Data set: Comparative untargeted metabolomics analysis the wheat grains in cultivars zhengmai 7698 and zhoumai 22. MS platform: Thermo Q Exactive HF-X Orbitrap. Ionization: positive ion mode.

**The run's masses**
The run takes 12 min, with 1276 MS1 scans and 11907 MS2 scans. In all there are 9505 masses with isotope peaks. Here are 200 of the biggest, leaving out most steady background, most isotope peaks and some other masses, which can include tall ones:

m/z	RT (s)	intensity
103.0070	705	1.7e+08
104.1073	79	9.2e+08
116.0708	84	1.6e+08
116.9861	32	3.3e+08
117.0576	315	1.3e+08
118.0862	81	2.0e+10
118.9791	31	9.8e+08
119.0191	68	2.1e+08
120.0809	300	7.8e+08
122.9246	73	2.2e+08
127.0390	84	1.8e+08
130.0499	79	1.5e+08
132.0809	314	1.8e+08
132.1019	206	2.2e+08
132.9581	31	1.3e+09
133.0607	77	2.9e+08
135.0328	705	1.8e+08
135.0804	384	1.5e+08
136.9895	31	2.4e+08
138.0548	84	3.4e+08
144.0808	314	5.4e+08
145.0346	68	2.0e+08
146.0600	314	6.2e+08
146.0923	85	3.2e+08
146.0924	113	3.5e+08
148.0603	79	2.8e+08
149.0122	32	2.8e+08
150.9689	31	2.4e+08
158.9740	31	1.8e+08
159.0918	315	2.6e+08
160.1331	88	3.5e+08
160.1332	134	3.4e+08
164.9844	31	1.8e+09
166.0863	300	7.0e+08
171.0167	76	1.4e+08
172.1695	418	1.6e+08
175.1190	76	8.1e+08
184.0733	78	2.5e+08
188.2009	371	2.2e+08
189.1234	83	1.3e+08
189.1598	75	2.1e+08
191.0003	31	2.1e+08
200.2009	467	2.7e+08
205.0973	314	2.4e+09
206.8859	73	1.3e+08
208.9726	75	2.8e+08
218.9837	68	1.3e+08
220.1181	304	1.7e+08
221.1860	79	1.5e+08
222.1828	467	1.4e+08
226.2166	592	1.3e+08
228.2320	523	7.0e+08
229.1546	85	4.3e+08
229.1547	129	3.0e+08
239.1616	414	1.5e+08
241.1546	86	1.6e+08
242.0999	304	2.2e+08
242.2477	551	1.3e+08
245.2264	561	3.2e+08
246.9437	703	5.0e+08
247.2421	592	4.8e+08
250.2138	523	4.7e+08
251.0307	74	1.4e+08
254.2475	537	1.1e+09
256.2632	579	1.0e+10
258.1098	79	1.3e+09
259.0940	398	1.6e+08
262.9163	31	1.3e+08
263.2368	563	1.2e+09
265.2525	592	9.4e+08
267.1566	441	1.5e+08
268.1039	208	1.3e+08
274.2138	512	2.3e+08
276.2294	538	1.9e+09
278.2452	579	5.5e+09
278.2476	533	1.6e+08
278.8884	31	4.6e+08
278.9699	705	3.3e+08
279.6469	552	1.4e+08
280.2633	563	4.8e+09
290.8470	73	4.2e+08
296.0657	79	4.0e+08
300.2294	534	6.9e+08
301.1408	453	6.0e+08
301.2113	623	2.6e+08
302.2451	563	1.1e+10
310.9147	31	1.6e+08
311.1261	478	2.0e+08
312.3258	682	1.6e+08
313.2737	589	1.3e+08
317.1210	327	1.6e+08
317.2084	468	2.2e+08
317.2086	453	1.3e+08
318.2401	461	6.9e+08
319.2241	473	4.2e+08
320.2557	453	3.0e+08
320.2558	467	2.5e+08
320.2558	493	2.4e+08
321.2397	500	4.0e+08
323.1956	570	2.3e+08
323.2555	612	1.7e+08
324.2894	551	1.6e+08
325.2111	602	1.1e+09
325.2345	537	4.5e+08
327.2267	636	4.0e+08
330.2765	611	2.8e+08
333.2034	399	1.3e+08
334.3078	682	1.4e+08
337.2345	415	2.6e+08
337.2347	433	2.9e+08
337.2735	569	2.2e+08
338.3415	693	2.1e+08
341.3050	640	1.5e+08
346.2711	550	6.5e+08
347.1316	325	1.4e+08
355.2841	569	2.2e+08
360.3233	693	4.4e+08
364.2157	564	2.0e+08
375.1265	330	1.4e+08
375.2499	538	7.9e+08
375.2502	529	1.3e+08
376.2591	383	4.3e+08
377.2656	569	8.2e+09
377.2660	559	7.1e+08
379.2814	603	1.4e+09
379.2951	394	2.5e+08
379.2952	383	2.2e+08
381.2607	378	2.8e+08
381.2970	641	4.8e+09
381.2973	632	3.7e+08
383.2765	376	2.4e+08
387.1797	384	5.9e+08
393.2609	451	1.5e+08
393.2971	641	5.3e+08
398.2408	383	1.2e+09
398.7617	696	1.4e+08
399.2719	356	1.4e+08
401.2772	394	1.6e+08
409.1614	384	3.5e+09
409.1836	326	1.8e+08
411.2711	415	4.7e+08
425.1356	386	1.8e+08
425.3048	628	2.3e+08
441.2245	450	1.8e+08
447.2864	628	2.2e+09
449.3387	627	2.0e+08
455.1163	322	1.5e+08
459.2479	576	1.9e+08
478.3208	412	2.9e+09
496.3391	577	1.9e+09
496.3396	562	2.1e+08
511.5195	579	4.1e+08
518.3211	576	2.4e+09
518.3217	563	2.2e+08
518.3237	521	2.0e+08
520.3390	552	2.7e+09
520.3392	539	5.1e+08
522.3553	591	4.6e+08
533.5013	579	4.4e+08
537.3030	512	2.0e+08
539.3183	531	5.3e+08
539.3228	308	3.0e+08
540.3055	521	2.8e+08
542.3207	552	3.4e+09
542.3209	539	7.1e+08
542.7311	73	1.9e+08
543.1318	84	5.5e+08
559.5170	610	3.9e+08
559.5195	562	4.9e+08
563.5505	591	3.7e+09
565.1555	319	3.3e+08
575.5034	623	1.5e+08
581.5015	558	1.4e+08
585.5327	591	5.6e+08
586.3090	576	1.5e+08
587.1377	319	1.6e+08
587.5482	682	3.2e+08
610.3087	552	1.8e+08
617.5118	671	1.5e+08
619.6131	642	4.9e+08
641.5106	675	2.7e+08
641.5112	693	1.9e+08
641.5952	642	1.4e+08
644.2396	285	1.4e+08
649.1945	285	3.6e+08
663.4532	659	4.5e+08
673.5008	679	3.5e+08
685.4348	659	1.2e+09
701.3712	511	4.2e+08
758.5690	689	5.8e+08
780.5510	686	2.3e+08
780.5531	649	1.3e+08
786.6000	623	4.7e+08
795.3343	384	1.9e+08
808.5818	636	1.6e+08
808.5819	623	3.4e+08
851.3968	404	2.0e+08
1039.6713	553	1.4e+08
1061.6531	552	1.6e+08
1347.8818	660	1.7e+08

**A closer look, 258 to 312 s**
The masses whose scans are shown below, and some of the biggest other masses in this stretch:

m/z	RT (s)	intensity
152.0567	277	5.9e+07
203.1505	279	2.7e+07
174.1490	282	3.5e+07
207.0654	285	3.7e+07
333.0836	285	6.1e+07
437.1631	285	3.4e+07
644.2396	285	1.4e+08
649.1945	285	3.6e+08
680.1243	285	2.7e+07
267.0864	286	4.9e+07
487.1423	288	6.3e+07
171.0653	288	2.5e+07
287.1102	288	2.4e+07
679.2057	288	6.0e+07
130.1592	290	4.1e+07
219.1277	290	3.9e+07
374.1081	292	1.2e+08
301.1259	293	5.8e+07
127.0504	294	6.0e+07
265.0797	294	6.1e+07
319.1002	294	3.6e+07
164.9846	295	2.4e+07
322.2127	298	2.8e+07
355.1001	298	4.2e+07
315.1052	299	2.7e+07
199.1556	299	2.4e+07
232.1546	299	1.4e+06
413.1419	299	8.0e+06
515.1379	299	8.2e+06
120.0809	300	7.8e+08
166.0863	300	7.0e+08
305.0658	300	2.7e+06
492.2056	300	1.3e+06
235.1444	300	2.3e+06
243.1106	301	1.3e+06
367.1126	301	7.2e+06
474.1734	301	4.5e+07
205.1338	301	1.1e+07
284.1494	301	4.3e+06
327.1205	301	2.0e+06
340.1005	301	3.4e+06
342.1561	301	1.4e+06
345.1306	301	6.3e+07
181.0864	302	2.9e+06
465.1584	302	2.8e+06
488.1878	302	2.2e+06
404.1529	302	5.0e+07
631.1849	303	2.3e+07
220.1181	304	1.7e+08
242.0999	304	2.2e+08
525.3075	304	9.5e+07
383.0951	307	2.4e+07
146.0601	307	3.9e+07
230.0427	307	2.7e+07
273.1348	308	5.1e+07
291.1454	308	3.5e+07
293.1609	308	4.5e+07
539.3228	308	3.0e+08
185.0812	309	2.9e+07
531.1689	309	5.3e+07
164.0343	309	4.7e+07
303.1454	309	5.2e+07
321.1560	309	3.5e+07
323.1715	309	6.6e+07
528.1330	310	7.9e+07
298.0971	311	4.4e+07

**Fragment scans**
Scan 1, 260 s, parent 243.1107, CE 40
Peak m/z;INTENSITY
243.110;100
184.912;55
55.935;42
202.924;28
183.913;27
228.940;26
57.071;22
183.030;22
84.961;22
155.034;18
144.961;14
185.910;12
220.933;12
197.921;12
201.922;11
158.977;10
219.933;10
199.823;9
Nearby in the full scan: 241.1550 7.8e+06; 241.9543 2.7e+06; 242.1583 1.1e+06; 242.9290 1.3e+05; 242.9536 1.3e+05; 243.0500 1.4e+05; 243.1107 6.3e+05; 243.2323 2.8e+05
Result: Ion formula C12H16N2NaO2+; adduct and structure open. This ion alone may not settle the call. The spectrum may be mixed.

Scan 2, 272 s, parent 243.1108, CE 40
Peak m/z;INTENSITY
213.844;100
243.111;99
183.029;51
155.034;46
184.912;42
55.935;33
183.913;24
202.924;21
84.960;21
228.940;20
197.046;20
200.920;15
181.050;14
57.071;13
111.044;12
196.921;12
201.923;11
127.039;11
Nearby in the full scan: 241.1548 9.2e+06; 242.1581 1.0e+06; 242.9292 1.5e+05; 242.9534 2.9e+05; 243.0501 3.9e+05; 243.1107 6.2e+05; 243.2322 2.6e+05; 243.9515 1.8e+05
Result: Ion formula C12H16N2NaO2+; adduct and structure open. This ion alone may not settle the call. The spectrum may be mixed.

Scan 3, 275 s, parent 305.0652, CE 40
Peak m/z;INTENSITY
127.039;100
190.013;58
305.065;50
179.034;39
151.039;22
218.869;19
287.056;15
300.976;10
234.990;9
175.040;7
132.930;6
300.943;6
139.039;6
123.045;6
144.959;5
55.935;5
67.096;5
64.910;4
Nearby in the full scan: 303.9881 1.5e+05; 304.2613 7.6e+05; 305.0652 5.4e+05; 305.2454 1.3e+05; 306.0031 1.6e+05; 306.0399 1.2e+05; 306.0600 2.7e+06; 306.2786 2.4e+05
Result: Losses from the precursor: H2O to 287.056. Small ions: 127.039 C6H7O3+, 123.045 C7H7O2+.

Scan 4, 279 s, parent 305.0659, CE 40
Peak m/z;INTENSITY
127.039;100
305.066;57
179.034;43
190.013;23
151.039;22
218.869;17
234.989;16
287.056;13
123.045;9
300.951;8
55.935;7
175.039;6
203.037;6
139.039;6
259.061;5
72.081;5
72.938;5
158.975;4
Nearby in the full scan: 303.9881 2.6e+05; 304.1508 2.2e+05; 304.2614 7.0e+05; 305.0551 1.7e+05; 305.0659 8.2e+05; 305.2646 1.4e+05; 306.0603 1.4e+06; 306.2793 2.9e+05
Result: Ion C15H13O7+, likely [M+H]+ of C15H12O7; structure open.
Peak formulas, by exact mass: 305.066 C15H13O7+ precursor | 287.056 C15H11O6+ (loss of H2O) | 259.061 C14H11O5+ (loss of CH2O2) | 179.034 C9H7O4+ | 175.039 C10H7O3+ | 151.039 C8H7O3+ | 139.039 C7H7O3+ | 127.039 C6H7O3+ | 123.045 C7H7O2+

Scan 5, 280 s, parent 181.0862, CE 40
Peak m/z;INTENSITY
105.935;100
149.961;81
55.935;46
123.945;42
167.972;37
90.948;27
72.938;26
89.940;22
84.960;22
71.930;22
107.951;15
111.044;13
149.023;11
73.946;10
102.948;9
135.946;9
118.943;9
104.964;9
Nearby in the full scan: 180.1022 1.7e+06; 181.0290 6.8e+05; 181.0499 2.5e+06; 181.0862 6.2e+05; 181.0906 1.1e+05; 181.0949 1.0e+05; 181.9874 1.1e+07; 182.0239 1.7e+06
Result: Best ion formula, uncertain: C10H13O3+. The call may need more than this one scan. Much of the strong signal is not assigned to this ion. The spectrum may be mixed.

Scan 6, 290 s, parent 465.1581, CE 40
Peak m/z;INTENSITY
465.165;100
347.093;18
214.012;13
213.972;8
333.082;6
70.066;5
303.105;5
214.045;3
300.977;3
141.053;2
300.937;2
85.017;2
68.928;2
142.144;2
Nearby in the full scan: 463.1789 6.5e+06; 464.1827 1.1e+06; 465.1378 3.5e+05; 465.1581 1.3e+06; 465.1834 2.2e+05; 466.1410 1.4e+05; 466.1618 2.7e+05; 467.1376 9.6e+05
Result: Losses from the precursor: C6H10O5 to 303.105, C12H20O10 to 141.053. Small ions: 70.066 C4H8N+. Commonly read as 70.066 (proline immonium), though other structures fit.

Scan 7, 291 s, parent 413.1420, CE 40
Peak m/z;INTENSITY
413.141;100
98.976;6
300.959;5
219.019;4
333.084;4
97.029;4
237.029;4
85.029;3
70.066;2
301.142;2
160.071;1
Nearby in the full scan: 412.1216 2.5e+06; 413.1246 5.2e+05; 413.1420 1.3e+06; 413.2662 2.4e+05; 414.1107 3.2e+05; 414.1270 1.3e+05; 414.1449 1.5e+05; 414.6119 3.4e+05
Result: Small ions: 97.029 C5H5O2+, 85.029 C4H5O2+, 70.066 C4H8N+. Commonly read as 70.066 (proline immonium), though other structures fit.

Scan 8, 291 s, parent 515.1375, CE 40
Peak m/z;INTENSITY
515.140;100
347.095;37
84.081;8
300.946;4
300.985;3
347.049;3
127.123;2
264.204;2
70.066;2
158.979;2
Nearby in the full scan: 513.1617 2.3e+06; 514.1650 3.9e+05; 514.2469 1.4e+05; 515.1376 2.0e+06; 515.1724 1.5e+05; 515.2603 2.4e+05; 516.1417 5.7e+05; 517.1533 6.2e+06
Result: Small ions: 127.123 C7H15N2+, 84.081 C5H10N+. Commonly read as 84.081 (lysine or pipecolate immonium), though other structures fit.

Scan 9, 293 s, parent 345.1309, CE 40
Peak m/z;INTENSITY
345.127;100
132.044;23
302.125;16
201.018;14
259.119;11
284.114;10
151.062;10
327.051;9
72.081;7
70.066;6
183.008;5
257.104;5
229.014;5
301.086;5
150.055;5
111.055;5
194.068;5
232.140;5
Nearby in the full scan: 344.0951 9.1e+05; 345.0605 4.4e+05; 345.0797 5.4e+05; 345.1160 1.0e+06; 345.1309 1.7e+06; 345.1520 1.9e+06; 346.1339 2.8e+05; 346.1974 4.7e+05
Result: Candidate ion formulas, none certain: C15H17N6O4+ 0.44. Losses from the precursor: HNCO to 302.125. Small ions: 111.055 C5H7N2O+, 72.081 C4H10N+, 70.066 C4H8N+. Commonly read as 70.066 (proline immonium), though other structures fit. The spectrum may be mixed.

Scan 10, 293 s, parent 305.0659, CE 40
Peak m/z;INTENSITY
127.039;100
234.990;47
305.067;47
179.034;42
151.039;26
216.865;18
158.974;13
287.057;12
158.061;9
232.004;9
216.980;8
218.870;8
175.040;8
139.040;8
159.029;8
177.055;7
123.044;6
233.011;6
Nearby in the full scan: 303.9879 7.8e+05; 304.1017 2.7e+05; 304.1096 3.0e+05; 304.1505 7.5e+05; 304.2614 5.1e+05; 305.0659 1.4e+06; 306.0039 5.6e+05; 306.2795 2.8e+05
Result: Ion C15H13O7+, likely [M+H]+ of C15H12O7; structure open.
Ranked candidates for C15H12O7 [M+H]+: O=C1c2c(O)cc(O)cc2OC(c2c(O)cccc2O)C1O: 0.07 | OC1=Cc2c(O)cc(O)cc2OC1(O)c1ccc(O)c(O)c1: 0.06 | Oc1cc(O)c2c(c1)OC1c3c(O)cc(O)cc3OC2C1O (in silico): 0.04 | O=C1c2c(O)cc(O)cc2OCC1c1c(O)cc(O)cc1O (in silico): 0.03 | other: 0.80
Peak formulas, by exact mass: 305.067 C15H13O7+ precursor | 287.057 C15H11O6+ (loss of H2O) | 179.034 C9H7O4+ | 177.055 C10H9O3+ | 175.040 C10H7O3+ | 159.029 C6H7O5+ | 151.039 C8H7O3+ | 139.040 C7H7O3+ | 127.039 C6H7O3+ | 123.044 C7H7O2+

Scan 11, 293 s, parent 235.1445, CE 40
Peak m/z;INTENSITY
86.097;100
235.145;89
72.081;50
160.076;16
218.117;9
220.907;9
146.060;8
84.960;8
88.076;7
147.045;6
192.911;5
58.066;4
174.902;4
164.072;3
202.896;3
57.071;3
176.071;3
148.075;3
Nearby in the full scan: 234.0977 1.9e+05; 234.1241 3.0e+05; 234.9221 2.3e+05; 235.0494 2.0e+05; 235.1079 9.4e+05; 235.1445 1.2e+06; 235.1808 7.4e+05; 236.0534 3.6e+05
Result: [M+H]+ of C13H18N2O2; a weak lead is CC(O)CNCCc1c[nH]c2ccc(O)cc12 or something close to it. This scan alone may not settle the call. The spectrum may be mixed.
Ranked candidates for C13H18N2O2 [M+H]+: CC(O)CNCCc1c[nH]c2ccc(O)cc12: 0.09 | CC(CO)NCCc1c[nH]c2ccc(O)cc12: 0.09 | other: 0.82
Peak formulas, by exact mass: 235.145 C13H19N2O2+ precursor | 218.117 C13H16NO2+ (loss of NH3) | 160.076 C10H10NO+ (loss of C3H9NO) | 147.045 C9H7O2+ (loss of C4H12N2) | 146.060 C9H8NO+ (loss of C4H11NO) | 88.076 C4H10NO+ | 86.097 C5H12N+ | 72.081 C4H10N+ | 58.066 C3H8N+

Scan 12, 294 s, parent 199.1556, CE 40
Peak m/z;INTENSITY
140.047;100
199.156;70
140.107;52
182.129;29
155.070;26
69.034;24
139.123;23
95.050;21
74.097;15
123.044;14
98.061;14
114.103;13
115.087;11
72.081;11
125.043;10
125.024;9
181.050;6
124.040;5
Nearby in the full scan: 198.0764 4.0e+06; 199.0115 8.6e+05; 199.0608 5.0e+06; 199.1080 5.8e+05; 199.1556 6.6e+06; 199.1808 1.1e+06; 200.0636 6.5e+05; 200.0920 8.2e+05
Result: Ion C9H19N4O+, likely [M+H]+ of C9H18N4O; structure open. The spectrum may be mixed.
Ranked candidates for C9H18N4O [M+H]+: N=C(N)NCCCCNC(=O)C1CC1 (in silico): 0.10 | CC=CC(=O)NCCCCNC(=N)N (in silico): 0.04 | other: 0.86
Peak formulas, by exact mass: 199.156 C9H19N4O+ precursor | 182.129 C9H16N3O+ (loss of NH3) | 140.107 C8H14NO+ (loss of CH5N3) | 139.123 C8H15N2+ (loss of CH4N2O) | 115.087 C5H11N2O+ (loss of C4H8N2) | 114.103 C5H12N3+ (loss of C4H7NO) | 98.061 C5H8NO+ | 95.050 C6H7O+ | 74.097 C4H12N+ | 72.081 C4H10N+ | 69.034 C4H5O+

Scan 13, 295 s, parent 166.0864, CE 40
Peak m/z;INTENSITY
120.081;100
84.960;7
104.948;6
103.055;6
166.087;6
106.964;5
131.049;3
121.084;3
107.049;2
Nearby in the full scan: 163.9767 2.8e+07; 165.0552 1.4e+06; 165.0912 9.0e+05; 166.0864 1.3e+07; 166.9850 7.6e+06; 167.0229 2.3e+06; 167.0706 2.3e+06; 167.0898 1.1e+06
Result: Ion formula C9H12NO2+; adduct and structure open.
Peak formulas, by exact mass: 166.087 C9H12NO2+ precursor | 120.081 C8H10N+ (loss of CH2O2) | 103.055 C8H7+ (loss of CH5NO2)

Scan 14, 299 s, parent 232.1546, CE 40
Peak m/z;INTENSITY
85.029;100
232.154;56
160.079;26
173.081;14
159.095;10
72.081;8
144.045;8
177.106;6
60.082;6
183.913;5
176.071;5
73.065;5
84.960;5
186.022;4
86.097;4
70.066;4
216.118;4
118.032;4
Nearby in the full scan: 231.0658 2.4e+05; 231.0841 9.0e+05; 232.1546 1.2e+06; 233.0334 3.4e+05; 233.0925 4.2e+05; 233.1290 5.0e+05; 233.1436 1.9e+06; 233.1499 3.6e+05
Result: Fragments are those of a acylcarnitine. Mass fits CAR 4:0, C11H21NO4, as [M+H]+.
Peak formulas, by exact mass: 232.154 C11H22NO4+ precursor | 173.081 C8H13O4+ (loss of C3H9N) | 85.029 C4H5O2+ | 73.065 C4H9O+ | 72.081 C4H10N+ | 60.082 C3H10N+

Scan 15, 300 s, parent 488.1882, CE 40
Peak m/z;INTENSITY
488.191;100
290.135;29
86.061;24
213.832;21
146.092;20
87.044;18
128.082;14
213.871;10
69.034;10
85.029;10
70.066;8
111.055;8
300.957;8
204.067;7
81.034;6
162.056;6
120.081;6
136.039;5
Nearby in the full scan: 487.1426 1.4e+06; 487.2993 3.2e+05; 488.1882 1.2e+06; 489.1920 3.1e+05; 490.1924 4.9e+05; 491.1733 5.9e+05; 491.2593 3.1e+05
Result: Ion C20H30N3O11+, likely [M+H]+ of C20H29N3O11; structure open.
Ranked candidates for C20H29N3O11 [M+H]+: COc1cc(C(=O)O)cc(OC)c1OC1OC(COC(=O)CCCN=C(N)N)C(O)C(O)C1O (in silico): 0.21 | other: 0.79
Peak formulas, by exact mass: 488.191 C20H30N3O11+ precursor | 290.135 C11H20N3O6+ | 204.067 C11H10NO3+ | 162.056 C9H8NO2+ | 146.092 C5H12N3O2+ | 136.039 C7H6NO2+ | 128.082 C5H10N3O+ | 120.081 C8H10N+ | 111.055 C5H7N2O+ | 87.044 C4H7O2+ | 86.061 C4H8NO+ | 85.029 C4H5O2+ | 81.034 C5H5O+ | 70.066 C4H8N+ | 69.034 C4H5O+

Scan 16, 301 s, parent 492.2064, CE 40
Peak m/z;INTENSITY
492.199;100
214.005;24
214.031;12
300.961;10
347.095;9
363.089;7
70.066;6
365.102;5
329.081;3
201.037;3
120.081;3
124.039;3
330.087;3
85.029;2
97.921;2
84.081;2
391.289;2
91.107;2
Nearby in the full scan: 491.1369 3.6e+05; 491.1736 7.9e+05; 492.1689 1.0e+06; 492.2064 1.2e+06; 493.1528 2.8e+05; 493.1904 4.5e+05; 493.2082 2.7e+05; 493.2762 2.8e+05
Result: Small ions: 120.081 C8H10N+, 85.029 C4H5O2+, 84.081 C5H10N+, 70.066 C4H8N+. Commonly read as 70.066 (proline immonium), though other structures fit.

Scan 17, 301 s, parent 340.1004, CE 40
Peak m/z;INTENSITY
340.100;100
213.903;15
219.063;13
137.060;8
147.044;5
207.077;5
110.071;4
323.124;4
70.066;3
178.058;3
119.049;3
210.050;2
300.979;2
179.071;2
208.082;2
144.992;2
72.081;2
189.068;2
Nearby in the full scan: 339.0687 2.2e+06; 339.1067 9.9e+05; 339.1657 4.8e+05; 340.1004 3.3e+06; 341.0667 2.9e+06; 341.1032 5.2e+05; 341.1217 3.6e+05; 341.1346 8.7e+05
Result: Small ions: 110.071 C5H8N3+, 72.081 C4H10N+, 70.066 C4H8N+. Commonly read as 110.071 (histidine immonium), 70.066 (proline immonium), though other structures fit.

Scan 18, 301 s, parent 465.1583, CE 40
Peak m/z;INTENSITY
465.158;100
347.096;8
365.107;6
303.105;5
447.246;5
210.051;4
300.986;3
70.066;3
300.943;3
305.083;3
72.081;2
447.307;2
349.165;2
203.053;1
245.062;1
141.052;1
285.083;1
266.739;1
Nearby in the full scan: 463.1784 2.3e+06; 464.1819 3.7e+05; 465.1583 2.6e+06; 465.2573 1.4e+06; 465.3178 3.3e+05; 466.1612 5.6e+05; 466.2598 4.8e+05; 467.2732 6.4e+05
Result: Losses from the precursor: C12H20O10 to 141.052. Small ions: 72.081 C4H10N+, 70.066 C4H8N+. Commonly read as 70.066 (proline immonium), though other structures fit.

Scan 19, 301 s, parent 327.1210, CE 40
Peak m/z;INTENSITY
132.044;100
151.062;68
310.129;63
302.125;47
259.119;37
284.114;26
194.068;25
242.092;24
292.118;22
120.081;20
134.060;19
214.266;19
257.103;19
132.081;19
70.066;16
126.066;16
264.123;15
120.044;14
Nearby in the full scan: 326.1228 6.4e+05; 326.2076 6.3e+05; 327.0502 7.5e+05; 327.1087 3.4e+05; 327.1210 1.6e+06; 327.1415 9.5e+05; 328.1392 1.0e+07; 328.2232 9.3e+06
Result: Small ions: 132.081 C9H10N+, 126.066 C5H8N3O+, 120.081 C8H10N+, 70.066 C4H8N+. Commonly read as 120.081 (phenylalanine immonium), 70.066 (proline immonium), though other structures fit. The spectrum may be mixed.

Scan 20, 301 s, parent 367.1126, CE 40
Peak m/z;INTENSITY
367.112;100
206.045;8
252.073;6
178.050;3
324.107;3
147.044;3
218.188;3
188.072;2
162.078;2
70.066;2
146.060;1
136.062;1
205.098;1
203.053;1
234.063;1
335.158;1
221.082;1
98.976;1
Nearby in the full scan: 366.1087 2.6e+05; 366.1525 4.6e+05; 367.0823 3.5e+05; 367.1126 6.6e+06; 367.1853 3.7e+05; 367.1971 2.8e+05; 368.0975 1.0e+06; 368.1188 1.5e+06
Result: Candidate ion formulas, none certain: C15H16N6NaO4+ 0.10. Losses from the precursor: HNCO to 324.107. Small ions: 162.078 C7H8N5+, 70.066 C4H8N+. Commonly read as 70.066 (proline immonium), though other structures fit.

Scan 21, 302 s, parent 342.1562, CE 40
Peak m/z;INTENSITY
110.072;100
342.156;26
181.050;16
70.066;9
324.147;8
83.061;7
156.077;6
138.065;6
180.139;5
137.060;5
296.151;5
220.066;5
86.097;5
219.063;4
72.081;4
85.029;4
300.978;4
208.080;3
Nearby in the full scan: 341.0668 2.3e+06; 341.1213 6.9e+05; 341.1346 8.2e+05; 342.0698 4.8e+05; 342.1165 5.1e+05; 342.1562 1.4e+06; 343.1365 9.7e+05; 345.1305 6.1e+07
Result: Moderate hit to His Trp from METLIN, c1ccc2[nH]cc(CC(NC(=O)C(N)Cc3c[nH]cn3)C(=O)O)c2c1; C17H19N5O3 as [M+H]+. The formula is firmer than the structure.
Peak formulas, by exact mass: 342.156 C17H20N5O3+ precursor | 324.147 C17H18N5O2+ (loss of H2O) | 296.151 C16H18N5O+ (loss of CH2O2) | 156.077 C6H10N3O2+ | 110.072 C5H8N3+ | 83.061 C4H7N2+

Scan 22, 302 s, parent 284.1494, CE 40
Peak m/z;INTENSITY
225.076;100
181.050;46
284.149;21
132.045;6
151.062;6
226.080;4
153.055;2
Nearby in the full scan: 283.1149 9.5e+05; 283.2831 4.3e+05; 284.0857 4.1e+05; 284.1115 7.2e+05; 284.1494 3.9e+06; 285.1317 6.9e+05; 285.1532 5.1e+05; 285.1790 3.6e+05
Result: Ion C14H22NO5+, likely [M]+ of C14H22NO5; structure open.
Ranked candidates for C14H22NO5 [M]+: COc1cc(C(=O)OCC[N+](C)(C)C)cc(OC)c1O (in silico): 0.15 | other: 0.85
Peak formulas, by exact mass: 284.149 C14H22NO5+ precursor | 225.076 C11H13O5+ (loss of C3H9N) | 181.050 C9H9O4+ | 132.045 C8H6NO+

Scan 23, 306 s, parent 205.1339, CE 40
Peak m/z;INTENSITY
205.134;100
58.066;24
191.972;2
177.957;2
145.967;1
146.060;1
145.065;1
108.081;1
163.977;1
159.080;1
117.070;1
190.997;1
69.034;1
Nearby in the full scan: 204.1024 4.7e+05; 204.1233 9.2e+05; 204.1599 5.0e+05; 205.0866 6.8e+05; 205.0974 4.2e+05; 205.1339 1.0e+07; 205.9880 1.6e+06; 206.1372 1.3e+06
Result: Ion C12H17N2O+, likely [M+H]+ of C12H16N2O; structure open.
Ranked candidates for C12H16N2O [M+H]+: N-Methylcytisine, CN1CC2CC(C1)c1cccc(=O)n1C2: 0.49 | other: 0.51
Peak formulas, by exact mass: 205.134 C12H17N2O+ precursor | 146.060 C9H8NO+ (loss of C3H9N) | 58.066 C3H8N+

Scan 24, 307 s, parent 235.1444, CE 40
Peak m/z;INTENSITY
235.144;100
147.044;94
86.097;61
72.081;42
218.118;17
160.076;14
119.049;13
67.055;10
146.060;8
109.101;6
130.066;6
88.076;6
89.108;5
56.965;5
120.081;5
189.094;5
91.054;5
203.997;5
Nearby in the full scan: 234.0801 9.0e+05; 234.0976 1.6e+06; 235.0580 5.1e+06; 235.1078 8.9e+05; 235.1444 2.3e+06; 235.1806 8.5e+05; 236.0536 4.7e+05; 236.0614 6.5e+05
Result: Ion C13H19N2O2+, likely [M+H]+ of C13H18N2O2; structure open.
Ranked candidates for C13H18N2O2 [M+H]+: Coumaroyl putrescin, NCCCCNC(=O)C=Cc1ccc(O)cc1: 0.06 | N-(4-aminobutyl)-3-(3-hydroxyphenyl)prop-2-enamide, NCCCCNC(=O)C=Cc1cccc(O)c1: 0.05 | other: 0.89
Peak formulas, by exact mass: 235.144 C13H19N2O2+ precursor | 218.118 C13H16NO2+ (loss of NH3) | 160.076 C10H10NO+ (loss of C3H9NO) | 147.044 C9H7O2+ (loss of C4H12N2) | 146.060 C9H8NO+ (loss of C4H11NO) | 130.066 C9H8N+ | 120.081 C8H10N+ | 119.049 C8H7O+ | 109.101 C8H13+ | 91.054 C7H7+ | 89.108 C4H13N2+ | 88.076 C4H10NO+ | 86.097 C5H12N+ | 72.081 C4H10N+ | 67.055 C5H7+

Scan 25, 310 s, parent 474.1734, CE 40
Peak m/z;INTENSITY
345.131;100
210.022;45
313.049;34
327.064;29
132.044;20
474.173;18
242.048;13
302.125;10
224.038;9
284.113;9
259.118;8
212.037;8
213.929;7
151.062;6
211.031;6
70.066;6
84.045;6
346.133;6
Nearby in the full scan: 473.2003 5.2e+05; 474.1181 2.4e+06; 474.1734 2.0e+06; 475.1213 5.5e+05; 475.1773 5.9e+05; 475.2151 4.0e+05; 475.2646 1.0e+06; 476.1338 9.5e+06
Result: Tentatively Folinic acid, Nc1nc(=O)c2c([nH]1)NCC(CNc1ccc(C(=O)NC(CCC(=O)O)C(=O)O)cc1)N2C=O (C20H23N7O7, [M+H]+). This scan alone may not settle the call. The spectrum may be mixed.
Ranked candidates for C20H23N7O7 [M+H]+: Folinic acid, Nc1nc(=O)c2c([nH]1)NCC(CNc1ccc(C(=O)NC(CCC(=O)O)C(=O)O)cc1)N2C=O: 0.66 | other: 0.34
Peak formulas, by exact mass: 474.173 C20H24N7O7+ precursor | 345.131 C15H17N6O4+ | 284.113 C13H18NO6+ | 259.118 C12H19O6+ | 151.062 C6H7N4O+ | 132.044 C8H6NO+ | 84.045 C4H6NO+ | 70.066 C4H8N+

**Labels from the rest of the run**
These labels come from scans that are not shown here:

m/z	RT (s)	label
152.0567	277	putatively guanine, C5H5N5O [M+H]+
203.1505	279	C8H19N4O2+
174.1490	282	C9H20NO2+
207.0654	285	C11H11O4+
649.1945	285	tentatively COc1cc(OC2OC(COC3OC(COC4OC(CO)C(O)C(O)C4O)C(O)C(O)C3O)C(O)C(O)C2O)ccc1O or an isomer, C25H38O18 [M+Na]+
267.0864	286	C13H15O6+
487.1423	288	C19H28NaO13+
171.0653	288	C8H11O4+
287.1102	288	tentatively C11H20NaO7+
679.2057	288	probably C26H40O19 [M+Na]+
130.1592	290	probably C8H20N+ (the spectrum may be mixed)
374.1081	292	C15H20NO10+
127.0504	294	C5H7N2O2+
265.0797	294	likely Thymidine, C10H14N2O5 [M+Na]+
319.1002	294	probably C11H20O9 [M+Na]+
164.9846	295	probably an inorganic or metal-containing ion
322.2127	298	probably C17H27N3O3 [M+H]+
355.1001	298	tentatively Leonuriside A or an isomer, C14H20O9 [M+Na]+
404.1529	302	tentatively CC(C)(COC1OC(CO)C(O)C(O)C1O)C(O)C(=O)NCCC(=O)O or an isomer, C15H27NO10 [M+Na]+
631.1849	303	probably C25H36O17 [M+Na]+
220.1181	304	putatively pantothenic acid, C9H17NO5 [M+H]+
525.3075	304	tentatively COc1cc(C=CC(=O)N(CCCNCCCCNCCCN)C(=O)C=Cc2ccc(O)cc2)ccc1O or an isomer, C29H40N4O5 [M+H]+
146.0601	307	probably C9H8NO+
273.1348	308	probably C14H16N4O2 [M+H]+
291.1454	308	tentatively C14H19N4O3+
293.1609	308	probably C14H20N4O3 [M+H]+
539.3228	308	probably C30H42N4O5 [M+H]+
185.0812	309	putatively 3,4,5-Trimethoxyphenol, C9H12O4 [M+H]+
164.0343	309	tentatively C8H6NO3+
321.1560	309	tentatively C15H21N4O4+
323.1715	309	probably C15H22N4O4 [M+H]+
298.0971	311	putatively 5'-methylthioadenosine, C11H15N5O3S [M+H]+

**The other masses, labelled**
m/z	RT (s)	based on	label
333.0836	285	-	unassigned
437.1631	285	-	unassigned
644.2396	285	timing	probably [M+NH4]+ of the molecule that gives 649.1945 (C25H38O18)
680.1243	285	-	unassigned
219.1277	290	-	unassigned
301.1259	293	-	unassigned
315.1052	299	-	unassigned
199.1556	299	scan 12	probably C9H18N4O [M+H]+ (the spectrum may be mixed)
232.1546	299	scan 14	CAR 4:0, C11H21NO4 [M+H]+
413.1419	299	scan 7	unassigned
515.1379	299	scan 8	unassigned
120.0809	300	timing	probably an in-source fragment of the molecule that gives 166.0863 (C9H12NO2+)
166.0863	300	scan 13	C9H12NO2+
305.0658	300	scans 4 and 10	probably C15H12O7 [M+H]+
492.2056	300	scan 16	unassigned
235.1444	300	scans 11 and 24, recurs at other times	tentatively CC(O)CNCCc1c[nH]c2ccc(O)cc12 or an isomer, C13H18N2O2 [M+H]+ (the spectrum may be mixed) (perhaps background, or a peak's tail)
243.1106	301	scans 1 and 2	probably C12H16N2NaO2+ (the spectrum may be mixed)
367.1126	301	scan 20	unassigned
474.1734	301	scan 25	tentatively Folinic acid, C20H23N7O7 [M+H]+ (the spectrum may be mixed)
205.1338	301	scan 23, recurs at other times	probably C12H16N2O [M+H]+ (perhaps background, or a peak's tail)
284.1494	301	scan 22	probably C14H22NO5 [M]+
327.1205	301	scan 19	unassigned
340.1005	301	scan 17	unassigned
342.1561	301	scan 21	tentatively His Trp from METLIN or an isomer, C17H19N5O3 [M+H]+
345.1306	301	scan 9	unassigned
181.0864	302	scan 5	tentatively C10H13O3+ (the spectrum may be mixed)
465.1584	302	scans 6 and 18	unassigned
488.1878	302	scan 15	probably C20H29N3O11 [M+H]+
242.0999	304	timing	probably [M+Na]+ of the molecule that gives 220.1181 (putatively pantothenic acid)
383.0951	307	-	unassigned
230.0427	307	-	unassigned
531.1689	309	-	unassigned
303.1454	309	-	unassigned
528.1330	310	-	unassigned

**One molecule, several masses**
- At 285 s, 2 masses probably come from one molecule, tentatively COc1cc(OC2OC(COC3OC(COC4OC(CO)C(O)C(O)C4O)C(O)C(O)C3O)C(O)C(O)C2O)ccc1O or an isomer (C25H38O18): 649.1945 [M+Na]+ and 644.2396 [M+NH4]+.
- At 304 s, 2 masses probably come from one molecule, putatively pantothenic acid (C9H17NO5): 220.1181 [M+H]+ and 242.0999 [M+Na]+.